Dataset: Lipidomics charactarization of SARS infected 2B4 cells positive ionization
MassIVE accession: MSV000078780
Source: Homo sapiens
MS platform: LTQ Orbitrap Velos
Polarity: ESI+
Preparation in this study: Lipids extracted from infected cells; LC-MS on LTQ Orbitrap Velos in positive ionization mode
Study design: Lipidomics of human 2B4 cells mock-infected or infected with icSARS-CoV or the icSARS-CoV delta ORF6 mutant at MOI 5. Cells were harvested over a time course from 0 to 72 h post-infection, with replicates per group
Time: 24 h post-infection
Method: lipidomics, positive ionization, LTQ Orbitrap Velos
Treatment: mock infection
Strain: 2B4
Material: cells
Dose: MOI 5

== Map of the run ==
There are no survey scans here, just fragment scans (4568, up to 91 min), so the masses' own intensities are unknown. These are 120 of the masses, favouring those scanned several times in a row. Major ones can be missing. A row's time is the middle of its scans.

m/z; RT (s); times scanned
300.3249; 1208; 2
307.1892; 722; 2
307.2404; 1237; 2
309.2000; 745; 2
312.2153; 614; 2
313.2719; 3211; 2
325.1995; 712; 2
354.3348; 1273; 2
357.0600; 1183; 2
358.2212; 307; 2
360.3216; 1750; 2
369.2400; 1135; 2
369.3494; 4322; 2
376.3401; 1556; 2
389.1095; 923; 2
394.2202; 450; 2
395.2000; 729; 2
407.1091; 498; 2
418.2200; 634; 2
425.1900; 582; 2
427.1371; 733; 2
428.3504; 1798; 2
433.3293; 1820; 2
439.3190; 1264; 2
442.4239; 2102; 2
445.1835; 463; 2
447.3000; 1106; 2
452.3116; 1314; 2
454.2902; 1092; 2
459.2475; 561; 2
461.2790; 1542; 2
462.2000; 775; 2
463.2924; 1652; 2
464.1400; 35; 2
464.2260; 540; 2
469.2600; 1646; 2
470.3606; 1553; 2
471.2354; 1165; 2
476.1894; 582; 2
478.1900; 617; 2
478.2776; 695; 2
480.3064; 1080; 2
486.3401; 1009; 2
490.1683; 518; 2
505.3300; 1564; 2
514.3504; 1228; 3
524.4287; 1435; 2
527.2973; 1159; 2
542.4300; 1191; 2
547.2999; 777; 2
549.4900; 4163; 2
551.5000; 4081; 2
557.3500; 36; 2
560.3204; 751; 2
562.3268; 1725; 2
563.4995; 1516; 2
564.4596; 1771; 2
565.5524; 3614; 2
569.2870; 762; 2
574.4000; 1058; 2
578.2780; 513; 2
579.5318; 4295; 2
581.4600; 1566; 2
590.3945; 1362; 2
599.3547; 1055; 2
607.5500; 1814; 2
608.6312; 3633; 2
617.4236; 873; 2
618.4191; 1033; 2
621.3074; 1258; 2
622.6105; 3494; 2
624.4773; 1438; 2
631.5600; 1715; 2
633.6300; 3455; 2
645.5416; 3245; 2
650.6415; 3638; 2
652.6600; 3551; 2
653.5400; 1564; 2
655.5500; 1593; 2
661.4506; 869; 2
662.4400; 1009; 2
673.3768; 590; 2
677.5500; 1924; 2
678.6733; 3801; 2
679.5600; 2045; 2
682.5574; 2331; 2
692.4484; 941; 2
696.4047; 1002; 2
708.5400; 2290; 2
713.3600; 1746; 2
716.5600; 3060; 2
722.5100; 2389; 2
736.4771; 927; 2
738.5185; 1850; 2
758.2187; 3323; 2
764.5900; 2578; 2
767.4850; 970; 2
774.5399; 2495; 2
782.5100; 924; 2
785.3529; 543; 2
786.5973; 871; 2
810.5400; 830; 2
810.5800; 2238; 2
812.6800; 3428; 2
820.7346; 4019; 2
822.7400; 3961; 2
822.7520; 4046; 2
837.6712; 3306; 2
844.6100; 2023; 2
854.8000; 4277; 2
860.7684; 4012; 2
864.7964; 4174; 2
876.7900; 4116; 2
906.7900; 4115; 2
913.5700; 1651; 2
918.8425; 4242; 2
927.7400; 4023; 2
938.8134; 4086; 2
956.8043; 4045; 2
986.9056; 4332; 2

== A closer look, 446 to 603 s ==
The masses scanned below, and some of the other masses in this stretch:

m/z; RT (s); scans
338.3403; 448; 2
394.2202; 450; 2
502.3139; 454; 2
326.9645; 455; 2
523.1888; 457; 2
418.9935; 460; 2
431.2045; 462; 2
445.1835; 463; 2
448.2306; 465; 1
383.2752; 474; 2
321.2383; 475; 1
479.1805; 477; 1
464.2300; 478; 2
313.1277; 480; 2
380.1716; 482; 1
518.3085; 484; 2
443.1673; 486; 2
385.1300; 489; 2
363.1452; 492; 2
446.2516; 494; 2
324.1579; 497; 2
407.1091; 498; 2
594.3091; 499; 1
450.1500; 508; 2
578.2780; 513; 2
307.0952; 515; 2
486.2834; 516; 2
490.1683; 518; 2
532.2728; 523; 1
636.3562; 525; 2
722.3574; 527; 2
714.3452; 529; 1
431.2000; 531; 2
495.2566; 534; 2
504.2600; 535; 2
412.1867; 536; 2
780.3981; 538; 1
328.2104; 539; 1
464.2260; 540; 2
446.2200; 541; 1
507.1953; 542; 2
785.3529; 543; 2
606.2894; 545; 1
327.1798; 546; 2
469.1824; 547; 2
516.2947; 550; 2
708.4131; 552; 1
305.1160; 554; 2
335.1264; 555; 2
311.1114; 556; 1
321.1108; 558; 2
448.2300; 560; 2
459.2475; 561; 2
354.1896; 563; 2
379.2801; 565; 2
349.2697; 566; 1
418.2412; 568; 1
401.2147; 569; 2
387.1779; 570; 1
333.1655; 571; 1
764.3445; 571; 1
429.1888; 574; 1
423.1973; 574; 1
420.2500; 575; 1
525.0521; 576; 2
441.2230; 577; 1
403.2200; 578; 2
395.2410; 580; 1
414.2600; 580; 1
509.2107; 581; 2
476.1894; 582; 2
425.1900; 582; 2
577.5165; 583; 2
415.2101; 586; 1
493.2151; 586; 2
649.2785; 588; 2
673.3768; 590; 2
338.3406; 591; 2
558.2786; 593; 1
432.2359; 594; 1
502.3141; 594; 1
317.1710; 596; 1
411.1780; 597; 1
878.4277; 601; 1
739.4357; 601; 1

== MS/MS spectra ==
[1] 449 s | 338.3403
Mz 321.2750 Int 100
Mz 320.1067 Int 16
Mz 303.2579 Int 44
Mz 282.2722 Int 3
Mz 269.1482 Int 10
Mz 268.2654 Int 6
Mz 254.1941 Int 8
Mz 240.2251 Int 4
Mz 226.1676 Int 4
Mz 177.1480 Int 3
Ion formula C22H44NO+; adduct and structure open. This scan alone may not settle the call. Much of the strong signal is not assigned to this ion.

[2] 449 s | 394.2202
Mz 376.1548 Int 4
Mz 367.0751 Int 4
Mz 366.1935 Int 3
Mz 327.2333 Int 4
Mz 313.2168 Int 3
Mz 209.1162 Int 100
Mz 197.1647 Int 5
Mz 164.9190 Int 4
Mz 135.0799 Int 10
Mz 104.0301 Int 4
Small ions: 135.0799 C9H11O+. Candidate ion formulas, none certain: C21H32NO6+, score 0.27. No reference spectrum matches.

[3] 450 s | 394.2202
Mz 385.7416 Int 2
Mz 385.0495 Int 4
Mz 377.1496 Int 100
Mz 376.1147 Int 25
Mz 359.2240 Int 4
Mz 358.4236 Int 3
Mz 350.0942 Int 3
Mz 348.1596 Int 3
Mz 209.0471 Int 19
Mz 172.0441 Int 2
Ion formula probably C21H32NO6+. This scan alone may not settle the call. Much of the strong signal is not assigned to this ion.

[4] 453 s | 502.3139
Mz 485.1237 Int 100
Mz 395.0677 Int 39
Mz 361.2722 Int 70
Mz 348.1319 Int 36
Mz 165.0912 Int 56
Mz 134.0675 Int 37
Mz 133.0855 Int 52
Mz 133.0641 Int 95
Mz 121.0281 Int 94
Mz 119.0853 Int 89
Ion formula probably C29H44NO6+. This scan alone may not settle the call. Confidence 0.70.
Annotated peaks: 361.2722: C23H37O3+ (loss of C6H7NO3); 165.0912: C10H13O2+; 133.0641: C9H9O+; 121.0281: C7H5O2+; 119.0853: C9H11+

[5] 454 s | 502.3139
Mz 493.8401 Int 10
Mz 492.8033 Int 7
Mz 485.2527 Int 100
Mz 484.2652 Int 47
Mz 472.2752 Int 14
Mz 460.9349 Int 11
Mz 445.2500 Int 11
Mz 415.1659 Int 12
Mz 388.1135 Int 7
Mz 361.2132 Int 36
Ion formula probably C29H44NO6+. This scan alone may not settle the call. Much of the strong signal is not assigned to this ion.

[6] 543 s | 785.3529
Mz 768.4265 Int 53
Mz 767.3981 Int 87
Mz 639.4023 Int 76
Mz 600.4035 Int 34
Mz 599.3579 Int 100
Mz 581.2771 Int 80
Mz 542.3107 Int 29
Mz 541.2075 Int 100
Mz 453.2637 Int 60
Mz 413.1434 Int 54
Ion formula C36H58NaO17+; adduct and structure open. This scan alone may not settle the call.

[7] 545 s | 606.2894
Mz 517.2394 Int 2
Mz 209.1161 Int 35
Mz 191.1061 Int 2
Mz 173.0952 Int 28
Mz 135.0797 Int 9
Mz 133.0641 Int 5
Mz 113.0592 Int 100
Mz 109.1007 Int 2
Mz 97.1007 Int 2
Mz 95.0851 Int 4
C31H44NO11+; most likely C31H40O11 as [M+NH4]+. No structure assigned. Confidence 0.80. Class: Benzene and substituted derivatives.
Annotated peaks: 209.1161: C12H17O3+; 173.0952: C12H13O+; 135.0797: C9H11O+; 133.0641: C9H9O+; 113.0592: C6H9O2+; 95.0851: C7H11+

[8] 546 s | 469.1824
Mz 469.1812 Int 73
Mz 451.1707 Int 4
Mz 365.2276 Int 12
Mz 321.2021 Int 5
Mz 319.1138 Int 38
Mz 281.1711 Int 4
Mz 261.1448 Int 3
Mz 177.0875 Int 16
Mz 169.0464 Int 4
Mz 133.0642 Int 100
Ion formula probably C24H30NaO8+. This scan alone may not settle the call. Confidence 0.70.
Annotated peaks: 469.1812: precursor; 319.1138: C15H20NaO6+ (loss of C9H10O2); 177.0875: C9H14NaO2+; 169.0464: C6H10NaO4+; 133.0642: C9H9O+

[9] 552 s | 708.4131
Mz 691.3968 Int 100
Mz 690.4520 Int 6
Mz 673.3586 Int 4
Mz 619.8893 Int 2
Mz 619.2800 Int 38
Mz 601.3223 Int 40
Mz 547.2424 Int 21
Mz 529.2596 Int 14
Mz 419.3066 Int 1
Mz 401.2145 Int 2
Ion formula C34H62NO14+; adduct and structure open. This scan alone may not settle the call. Much of the strong signal is not assigned to this ion.

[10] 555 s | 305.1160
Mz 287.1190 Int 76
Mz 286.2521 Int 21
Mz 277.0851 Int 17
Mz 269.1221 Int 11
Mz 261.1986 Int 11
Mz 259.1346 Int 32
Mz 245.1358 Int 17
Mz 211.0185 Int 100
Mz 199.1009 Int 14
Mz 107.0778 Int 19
Ion formula C20H17O3+; adduct and structure open. This scan alone may not settle the call. Much of the strong signal is not assigned to this ion.

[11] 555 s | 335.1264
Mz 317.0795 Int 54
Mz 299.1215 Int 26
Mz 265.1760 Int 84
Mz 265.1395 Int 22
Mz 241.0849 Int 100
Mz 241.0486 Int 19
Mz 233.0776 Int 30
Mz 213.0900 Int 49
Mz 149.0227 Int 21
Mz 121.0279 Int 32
Ion formula probably C21H19O4+.

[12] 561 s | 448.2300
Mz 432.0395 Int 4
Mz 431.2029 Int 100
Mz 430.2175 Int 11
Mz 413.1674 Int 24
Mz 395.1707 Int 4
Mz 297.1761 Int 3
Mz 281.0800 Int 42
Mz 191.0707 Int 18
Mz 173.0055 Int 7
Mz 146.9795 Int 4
C24H34NO7+; most likely C24H30O7 as [M+NH4]+. No structure assigned. Confidence 0.92. Class: Benzene and substituted derivatives. This scan alone may not settle the call.
Annotated peaks: 431.2029: C24H31O7+ (loss of NH3)

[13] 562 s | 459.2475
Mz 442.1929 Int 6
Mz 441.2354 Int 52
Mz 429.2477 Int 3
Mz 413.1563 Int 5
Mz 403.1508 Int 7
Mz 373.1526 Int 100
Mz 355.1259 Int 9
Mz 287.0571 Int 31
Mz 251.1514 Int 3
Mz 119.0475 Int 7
Ion formula C25H35N2O6+; adduct and structure open. This scan alone may not settle the call.

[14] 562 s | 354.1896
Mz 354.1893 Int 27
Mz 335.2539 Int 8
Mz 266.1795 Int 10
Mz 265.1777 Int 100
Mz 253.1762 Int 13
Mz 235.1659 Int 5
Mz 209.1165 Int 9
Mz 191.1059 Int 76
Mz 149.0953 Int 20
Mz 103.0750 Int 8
Candidate ion formulas, none certain: C18H28NO6+, score 0.88. The first would be C18H27NO6 as [M+H]+. Under C18H28NO6+: assigned ions: 265.1777 C16H25O3+, 209.1165 C12H17O3+, 191.1059 C12H15O2+, 149.0953 C10H13O+, 103.0750 C5H11O2+. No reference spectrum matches.

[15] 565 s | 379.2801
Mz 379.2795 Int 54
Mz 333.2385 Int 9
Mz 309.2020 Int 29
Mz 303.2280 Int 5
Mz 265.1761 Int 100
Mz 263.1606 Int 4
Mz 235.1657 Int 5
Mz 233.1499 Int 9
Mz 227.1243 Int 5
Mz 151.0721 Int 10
Candidate ion formulas, none certain: C21H40NaO4+, score 0.22. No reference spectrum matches.

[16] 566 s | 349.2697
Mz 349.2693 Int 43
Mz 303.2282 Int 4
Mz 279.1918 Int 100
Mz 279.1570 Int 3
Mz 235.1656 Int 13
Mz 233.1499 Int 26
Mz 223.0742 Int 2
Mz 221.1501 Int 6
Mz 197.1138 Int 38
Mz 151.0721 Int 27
Formula: undetermined. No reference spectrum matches.

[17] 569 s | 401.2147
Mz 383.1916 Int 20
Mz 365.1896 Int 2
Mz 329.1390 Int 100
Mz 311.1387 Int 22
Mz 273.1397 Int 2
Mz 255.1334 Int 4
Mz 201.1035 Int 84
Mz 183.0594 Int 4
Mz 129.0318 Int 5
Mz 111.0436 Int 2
Ion formula C20H33O8+; adduct and structure open. This scan alone may not settle the call. Much of the strong signal is not assigned to this ion.

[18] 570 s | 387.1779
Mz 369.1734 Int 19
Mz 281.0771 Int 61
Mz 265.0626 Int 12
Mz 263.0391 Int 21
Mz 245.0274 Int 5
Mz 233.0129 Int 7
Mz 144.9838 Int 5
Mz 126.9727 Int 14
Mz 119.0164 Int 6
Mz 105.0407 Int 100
Ion formula probably C22H27O6+. This scan alone may not settle the call. Much of the strong signal is not assigned to this ion.

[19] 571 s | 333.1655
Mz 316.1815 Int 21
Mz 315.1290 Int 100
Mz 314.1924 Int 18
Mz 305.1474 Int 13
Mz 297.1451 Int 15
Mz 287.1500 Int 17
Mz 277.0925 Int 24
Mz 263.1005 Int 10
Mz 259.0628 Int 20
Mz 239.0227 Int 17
Ion formula probably C17H26NaO5+. This scan alone may not settle the call. Much of the strong signal is not assigned to this ion.

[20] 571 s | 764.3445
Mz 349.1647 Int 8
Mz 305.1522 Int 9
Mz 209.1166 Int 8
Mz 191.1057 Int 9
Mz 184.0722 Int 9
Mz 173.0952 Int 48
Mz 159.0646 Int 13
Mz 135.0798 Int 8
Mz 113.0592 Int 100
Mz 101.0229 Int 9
C38H54NO15+; most likely C38H50O15 as [M+NH4]+. No structure assigned. Confidence 0.73.
Annotated peaks: 349.1647: C19H25O6+; 305.1522: C21H21O2+; 209.1166: C12H17O3+; 191.1057: C12H15O2+; 173.0952: C12H13O+; 159.0646: C7H11O4+; 135.0798: C9H11O+; 113.0592: C6H9O2+; 101.0229: C4H5O3+

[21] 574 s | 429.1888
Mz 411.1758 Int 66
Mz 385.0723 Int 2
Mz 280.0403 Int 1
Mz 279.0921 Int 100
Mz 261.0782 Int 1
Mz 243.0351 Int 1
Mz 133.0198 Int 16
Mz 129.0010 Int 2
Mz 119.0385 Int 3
Ion formula C24H29O7+; adduct and structure open. This scan alone may not settle the call. Much of the strong signal is not assigned to this ion.

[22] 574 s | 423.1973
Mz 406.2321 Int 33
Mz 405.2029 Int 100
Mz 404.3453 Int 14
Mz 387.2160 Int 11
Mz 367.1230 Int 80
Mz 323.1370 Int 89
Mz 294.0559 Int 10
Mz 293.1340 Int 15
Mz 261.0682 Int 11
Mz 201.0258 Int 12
Ion formula C20H32NaO8+; adduct and structure open. This ion alone may not settle the call.

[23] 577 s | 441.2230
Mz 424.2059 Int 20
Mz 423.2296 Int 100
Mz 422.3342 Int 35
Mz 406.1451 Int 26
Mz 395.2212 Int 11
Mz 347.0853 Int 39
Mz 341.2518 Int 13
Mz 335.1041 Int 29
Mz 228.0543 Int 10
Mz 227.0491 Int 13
Ion formula probably C24H34NaO6+. Much of the strong signal is not assigned to this ion.

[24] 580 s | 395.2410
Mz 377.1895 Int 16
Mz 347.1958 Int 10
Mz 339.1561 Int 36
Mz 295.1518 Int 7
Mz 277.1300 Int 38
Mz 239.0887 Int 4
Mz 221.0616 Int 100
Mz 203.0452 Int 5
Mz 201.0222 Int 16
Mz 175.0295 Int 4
Ion formula probably C22H35O6+. This ion alone may not settle the call. Much of the strong signal is not assigned to this ion.

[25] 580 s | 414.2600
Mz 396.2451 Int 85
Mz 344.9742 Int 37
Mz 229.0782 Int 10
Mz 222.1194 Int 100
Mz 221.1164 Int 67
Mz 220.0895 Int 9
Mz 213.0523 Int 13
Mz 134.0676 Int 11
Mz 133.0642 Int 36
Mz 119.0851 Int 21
Small ions: 119.0851 C9H11+. Formula: undetermined. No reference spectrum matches.

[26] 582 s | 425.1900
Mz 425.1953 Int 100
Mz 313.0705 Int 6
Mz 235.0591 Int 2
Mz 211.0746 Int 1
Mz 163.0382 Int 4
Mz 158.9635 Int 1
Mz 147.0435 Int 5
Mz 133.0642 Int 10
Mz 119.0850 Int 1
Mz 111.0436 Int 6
Small ions: 119.0850 C9H11+, 111.0436 C6H7O2+. Candidate ion formulas, none certain: C20H29N2O8+, score 0.16. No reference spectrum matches.

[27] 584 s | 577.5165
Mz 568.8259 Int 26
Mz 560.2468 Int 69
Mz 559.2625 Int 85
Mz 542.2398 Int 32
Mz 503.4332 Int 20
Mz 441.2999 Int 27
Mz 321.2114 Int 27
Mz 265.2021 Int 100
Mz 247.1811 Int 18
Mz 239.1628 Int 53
Ion formula C37H69O4+; adduct and structure open. This scan alone may not settle the call. Much of the strong signal is not assigned to this ion.

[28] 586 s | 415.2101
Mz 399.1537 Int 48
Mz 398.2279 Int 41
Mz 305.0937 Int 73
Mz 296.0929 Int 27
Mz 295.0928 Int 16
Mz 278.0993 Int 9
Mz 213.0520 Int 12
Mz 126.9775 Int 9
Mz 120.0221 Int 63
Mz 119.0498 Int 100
Ion formula probably C24H31O6+. This scan alone may not settle the call. Much of the strong signal is not assigned to this ion.

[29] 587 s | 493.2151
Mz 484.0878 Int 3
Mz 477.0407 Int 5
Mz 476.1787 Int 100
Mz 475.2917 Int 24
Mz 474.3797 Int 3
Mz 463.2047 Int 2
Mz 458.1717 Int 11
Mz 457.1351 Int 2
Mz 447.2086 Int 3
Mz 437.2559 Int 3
Ion formula probably C24H33N2O9+. This scan alone may not settle the call.

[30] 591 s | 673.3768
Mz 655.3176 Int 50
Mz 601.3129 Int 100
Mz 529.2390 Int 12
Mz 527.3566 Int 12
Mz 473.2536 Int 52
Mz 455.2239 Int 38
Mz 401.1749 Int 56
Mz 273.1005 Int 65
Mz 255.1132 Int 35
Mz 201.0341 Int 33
Ion formula probably C34H57O13+. This scan alone may not settle the call. Much of the strong signal is not assigned to this ion.

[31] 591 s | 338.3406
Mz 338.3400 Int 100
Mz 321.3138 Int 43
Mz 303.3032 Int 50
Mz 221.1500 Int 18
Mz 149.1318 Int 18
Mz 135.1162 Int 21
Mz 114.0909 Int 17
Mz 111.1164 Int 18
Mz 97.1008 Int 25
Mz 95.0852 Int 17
A weak lead: FA 22:1 amide, C22H43NO, [M+H]+. Confidence 0.60.
Annotated peaks: 338.3400: precursor; 321.3138: C22H41O+ (loss of NH3); 303.3032: C22H39+ (loss of H2O + NH3); 149.1318: C11H17+; 135.1162: C10H15+; 114.0909: C6H12NO+; 111.1164: C8H15+; 97.1008: C7H13+; 95.0852: C7H11+

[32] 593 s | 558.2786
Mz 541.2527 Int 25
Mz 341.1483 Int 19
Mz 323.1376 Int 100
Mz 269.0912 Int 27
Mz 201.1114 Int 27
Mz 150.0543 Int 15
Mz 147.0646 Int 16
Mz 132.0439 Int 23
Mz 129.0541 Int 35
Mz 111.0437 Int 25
C29H40N3O8+; most likely C29H36N2O8 as [M+NH4]+. No structure assigned. Confidence 0.80.
Annotated peaks: 541.2527: C29H37N2O8+ (loss of NH3); 341.1483: C19H21N2O4+; 323.1376: C19H19N2O3+; 269.0912: C15H13N2O3+; 201.1114: C10H17O4+; 150.0543: C8H8NO2+; 147.0646: C6H11O4+; 132.0439: C8H6NO+; 129.0541: C6H9O3+; 111.0437: C6H7O2+

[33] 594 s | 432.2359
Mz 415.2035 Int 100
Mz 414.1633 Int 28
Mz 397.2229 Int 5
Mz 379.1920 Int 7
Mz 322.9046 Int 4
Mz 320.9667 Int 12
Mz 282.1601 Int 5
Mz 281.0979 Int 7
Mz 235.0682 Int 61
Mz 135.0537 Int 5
Ion formula probably C24H34NO6+. This scan alone may not settle the call. Much of the strong signal is not assigned to this ion.

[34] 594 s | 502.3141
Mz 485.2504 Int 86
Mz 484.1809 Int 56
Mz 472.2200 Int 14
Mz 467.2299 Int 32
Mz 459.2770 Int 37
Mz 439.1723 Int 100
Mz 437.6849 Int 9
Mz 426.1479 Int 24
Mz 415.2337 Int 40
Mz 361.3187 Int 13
Ion formula C29H44NO6+; adduct and structure open. This scan alone may not settle the call. Much of the strong signal is not assigned to this ion.

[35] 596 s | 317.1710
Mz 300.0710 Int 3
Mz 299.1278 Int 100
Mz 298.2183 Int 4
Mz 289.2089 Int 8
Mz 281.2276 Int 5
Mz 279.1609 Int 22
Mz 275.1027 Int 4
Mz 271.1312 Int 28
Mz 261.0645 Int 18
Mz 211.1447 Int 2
Ion formula probably C17H26NaO4+. Much of the strong signal is not assigned to this ion.

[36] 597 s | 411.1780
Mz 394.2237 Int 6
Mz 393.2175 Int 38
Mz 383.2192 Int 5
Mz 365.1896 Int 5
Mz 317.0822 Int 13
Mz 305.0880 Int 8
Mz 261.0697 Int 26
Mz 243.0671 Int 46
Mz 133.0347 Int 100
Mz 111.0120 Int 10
Ion formula probably C24H27O6+. This scan alone may not settle the call. Much of the strong signal is not assigned to this ion.

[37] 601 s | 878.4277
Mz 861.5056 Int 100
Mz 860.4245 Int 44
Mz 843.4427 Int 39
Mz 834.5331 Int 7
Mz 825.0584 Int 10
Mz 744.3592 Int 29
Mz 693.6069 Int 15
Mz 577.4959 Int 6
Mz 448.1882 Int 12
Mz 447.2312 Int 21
Ion formula probably C48H64NO14+. This ion alone may not settle the call.

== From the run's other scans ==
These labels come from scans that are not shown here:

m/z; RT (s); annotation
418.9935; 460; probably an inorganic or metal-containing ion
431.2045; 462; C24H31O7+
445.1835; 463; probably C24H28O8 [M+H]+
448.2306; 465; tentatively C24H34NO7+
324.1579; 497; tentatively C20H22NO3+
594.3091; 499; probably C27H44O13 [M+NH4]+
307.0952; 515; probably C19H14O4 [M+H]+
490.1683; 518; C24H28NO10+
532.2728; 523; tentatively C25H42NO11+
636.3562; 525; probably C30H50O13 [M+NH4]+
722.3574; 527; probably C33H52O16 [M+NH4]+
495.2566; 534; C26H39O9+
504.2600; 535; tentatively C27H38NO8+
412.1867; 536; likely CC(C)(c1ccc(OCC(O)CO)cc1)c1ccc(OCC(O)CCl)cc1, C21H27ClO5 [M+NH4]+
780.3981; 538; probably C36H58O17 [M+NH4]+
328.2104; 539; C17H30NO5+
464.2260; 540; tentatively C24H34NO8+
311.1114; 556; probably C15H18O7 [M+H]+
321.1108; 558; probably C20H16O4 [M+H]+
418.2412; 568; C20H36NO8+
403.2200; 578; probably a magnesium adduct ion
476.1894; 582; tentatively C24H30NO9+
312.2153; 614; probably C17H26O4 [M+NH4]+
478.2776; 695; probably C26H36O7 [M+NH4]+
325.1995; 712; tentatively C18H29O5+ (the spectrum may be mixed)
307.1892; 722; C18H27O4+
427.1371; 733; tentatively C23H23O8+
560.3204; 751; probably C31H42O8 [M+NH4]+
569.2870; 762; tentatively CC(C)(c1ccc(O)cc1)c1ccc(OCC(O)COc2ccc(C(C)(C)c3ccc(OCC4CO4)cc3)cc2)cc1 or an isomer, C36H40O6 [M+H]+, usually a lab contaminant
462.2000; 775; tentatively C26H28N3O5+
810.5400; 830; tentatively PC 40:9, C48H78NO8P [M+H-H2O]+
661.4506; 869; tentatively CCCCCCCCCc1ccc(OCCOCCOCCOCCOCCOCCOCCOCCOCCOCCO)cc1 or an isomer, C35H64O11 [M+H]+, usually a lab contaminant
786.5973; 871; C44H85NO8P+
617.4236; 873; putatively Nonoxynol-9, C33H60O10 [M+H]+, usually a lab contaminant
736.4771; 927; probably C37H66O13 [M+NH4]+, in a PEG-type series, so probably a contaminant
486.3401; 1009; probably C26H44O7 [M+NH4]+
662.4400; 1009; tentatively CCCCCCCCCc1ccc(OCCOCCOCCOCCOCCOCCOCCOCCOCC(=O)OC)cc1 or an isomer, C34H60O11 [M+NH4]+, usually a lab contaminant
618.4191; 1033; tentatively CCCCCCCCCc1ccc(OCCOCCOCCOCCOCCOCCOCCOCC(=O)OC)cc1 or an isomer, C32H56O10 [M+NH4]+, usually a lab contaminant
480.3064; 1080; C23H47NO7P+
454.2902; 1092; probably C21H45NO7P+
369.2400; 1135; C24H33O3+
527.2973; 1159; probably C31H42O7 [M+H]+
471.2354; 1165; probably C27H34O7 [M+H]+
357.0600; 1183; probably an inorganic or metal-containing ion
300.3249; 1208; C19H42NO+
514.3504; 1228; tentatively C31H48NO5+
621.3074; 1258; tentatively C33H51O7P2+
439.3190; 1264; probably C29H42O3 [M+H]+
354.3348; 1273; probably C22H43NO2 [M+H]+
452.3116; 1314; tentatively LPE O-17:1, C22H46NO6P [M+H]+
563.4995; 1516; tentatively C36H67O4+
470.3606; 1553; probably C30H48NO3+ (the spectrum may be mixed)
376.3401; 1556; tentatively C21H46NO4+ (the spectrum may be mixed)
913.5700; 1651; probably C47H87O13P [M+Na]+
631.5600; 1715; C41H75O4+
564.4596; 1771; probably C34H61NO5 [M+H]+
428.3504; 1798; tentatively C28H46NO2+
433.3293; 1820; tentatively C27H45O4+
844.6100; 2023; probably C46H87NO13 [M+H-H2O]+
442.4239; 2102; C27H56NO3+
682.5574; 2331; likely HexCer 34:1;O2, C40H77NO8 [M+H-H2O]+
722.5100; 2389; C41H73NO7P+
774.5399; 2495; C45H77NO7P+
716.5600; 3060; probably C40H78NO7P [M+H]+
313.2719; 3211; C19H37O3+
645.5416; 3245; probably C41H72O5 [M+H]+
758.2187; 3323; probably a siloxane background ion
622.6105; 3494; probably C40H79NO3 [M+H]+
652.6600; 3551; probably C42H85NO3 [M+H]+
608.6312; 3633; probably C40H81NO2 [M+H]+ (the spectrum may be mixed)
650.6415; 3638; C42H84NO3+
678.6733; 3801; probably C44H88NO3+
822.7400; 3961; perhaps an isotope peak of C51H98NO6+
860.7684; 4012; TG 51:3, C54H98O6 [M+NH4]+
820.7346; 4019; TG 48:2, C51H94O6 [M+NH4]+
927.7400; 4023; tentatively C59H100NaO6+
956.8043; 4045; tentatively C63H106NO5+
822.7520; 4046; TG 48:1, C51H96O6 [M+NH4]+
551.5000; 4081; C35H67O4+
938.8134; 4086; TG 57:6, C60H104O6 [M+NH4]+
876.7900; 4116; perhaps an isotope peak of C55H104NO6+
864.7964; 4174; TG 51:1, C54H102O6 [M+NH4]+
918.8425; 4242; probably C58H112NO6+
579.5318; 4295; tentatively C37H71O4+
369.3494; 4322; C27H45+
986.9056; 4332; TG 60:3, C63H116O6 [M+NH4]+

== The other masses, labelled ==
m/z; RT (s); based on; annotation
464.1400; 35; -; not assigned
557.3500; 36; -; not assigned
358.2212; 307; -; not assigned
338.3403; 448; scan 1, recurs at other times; probably C22H44NO+ (the spectrum may be mixed) (perhaps background, or a peak's tail)
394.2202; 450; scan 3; tentatively C21H32NO6+ (the spectrum may be mixed)
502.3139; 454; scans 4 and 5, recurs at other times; tentatively C29H44NO6+ (perhaps background, or a peak's tail)
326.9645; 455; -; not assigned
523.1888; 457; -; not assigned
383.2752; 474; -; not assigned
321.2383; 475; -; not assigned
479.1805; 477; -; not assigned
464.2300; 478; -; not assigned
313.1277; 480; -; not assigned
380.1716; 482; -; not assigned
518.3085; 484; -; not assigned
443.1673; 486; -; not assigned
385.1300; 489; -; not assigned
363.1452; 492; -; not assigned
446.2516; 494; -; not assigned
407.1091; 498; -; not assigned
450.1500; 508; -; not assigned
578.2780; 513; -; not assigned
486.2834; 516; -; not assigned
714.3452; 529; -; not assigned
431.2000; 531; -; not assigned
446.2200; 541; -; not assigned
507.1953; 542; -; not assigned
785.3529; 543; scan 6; probably C36H58NaO17+
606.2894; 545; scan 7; probably C31H40O11 [M+NH4]+
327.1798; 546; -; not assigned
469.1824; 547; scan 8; tentatively C24H30NaO8+
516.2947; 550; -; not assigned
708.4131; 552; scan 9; probably C34H62NO14+ (the spectrum may be mixed)
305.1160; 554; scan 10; probably C20H17O3+ (the spectrum may be mixed)
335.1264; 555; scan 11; tentatively C21H19O4+
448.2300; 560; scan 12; probably C24H30O7 [M+NH4]+
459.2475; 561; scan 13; probably C25H35N2O6+
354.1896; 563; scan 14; not assigned
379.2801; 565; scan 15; not assigned
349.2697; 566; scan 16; not assigned
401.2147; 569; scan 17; probably C20H33O8+ (the spectrum may be mixed)
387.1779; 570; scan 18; tentatively C22H27O6+ (the spectrum may be mixed)
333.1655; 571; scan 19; tentatively C17H26NaO5+ (the spectrum may be mixed)
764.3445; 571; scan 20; probably C38H50O15 [M+NH4]+
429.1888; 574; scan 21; probably C24H29O7+ (the spectrum may be mixed)
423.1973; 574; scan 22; probably C20H32NaO8+
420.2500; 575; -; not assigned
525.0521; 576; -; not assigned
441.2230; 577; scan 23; tentatively C24H34NaO6+ (the spectrum may be mixed)
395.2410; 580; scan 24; tentatively C22H35O6+ (the spectrum may be mixed)
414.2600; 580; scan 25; not assigned
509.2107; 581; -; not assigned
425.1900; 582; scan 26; not assigned
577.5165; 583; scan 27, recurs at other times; probably C37H69O4+ (the spectrum may be mixed) (perhaps background, or a peak's tail)
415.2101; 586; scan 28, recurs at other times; tentatively C24H31O6+ (the spectrum may be mixed) (perhaps background, or a peak's tail)
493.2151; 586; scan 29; tentatively C24H33N2O9+
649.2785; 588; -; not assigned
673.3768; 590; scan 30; tentatively C34H57O13+ (the spectrum may be mixed)
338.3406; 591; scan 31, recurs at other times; tentatively FA 22:1 amide, C22H43NO [M+H]+, usually a lab contaminant (perhaps background, or a peak's tail)
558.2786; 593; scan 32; probably C29H36N2O8 [M+NH4]+
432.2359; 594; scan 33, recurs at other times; tentatively C24H34NO6+ (the spectrum may be mixed) (perhaps background, or a peak's tail)
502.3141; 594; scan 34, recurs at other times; probably C29H44NO6+ (the spectrum may be mixed) (perhaps background, or a peak's tail)
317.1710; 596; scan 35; tentatively C17H26NaO4+ (the spectrum may be mixed)
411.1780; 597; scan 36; tentatively C24H27O6+ (the spectrum may be mixed)
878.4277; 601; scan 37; tentatively C48H64NO14+
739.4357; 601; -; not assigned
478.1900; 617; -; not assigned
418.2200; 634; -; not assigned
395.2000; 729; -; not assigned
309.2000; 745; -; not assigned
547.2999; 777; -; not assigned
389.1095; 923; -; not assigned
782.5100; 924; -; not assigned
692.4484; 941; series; probably a PEG-type polymer or detergent, one of a series with steps of C2H4O
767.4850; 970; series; probably a PEG-type polymer or detergent, one of a series with steps of C2H4O
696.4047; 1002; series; probably a PEG-type polymer or detergent, one of a series with steps of C2H4O
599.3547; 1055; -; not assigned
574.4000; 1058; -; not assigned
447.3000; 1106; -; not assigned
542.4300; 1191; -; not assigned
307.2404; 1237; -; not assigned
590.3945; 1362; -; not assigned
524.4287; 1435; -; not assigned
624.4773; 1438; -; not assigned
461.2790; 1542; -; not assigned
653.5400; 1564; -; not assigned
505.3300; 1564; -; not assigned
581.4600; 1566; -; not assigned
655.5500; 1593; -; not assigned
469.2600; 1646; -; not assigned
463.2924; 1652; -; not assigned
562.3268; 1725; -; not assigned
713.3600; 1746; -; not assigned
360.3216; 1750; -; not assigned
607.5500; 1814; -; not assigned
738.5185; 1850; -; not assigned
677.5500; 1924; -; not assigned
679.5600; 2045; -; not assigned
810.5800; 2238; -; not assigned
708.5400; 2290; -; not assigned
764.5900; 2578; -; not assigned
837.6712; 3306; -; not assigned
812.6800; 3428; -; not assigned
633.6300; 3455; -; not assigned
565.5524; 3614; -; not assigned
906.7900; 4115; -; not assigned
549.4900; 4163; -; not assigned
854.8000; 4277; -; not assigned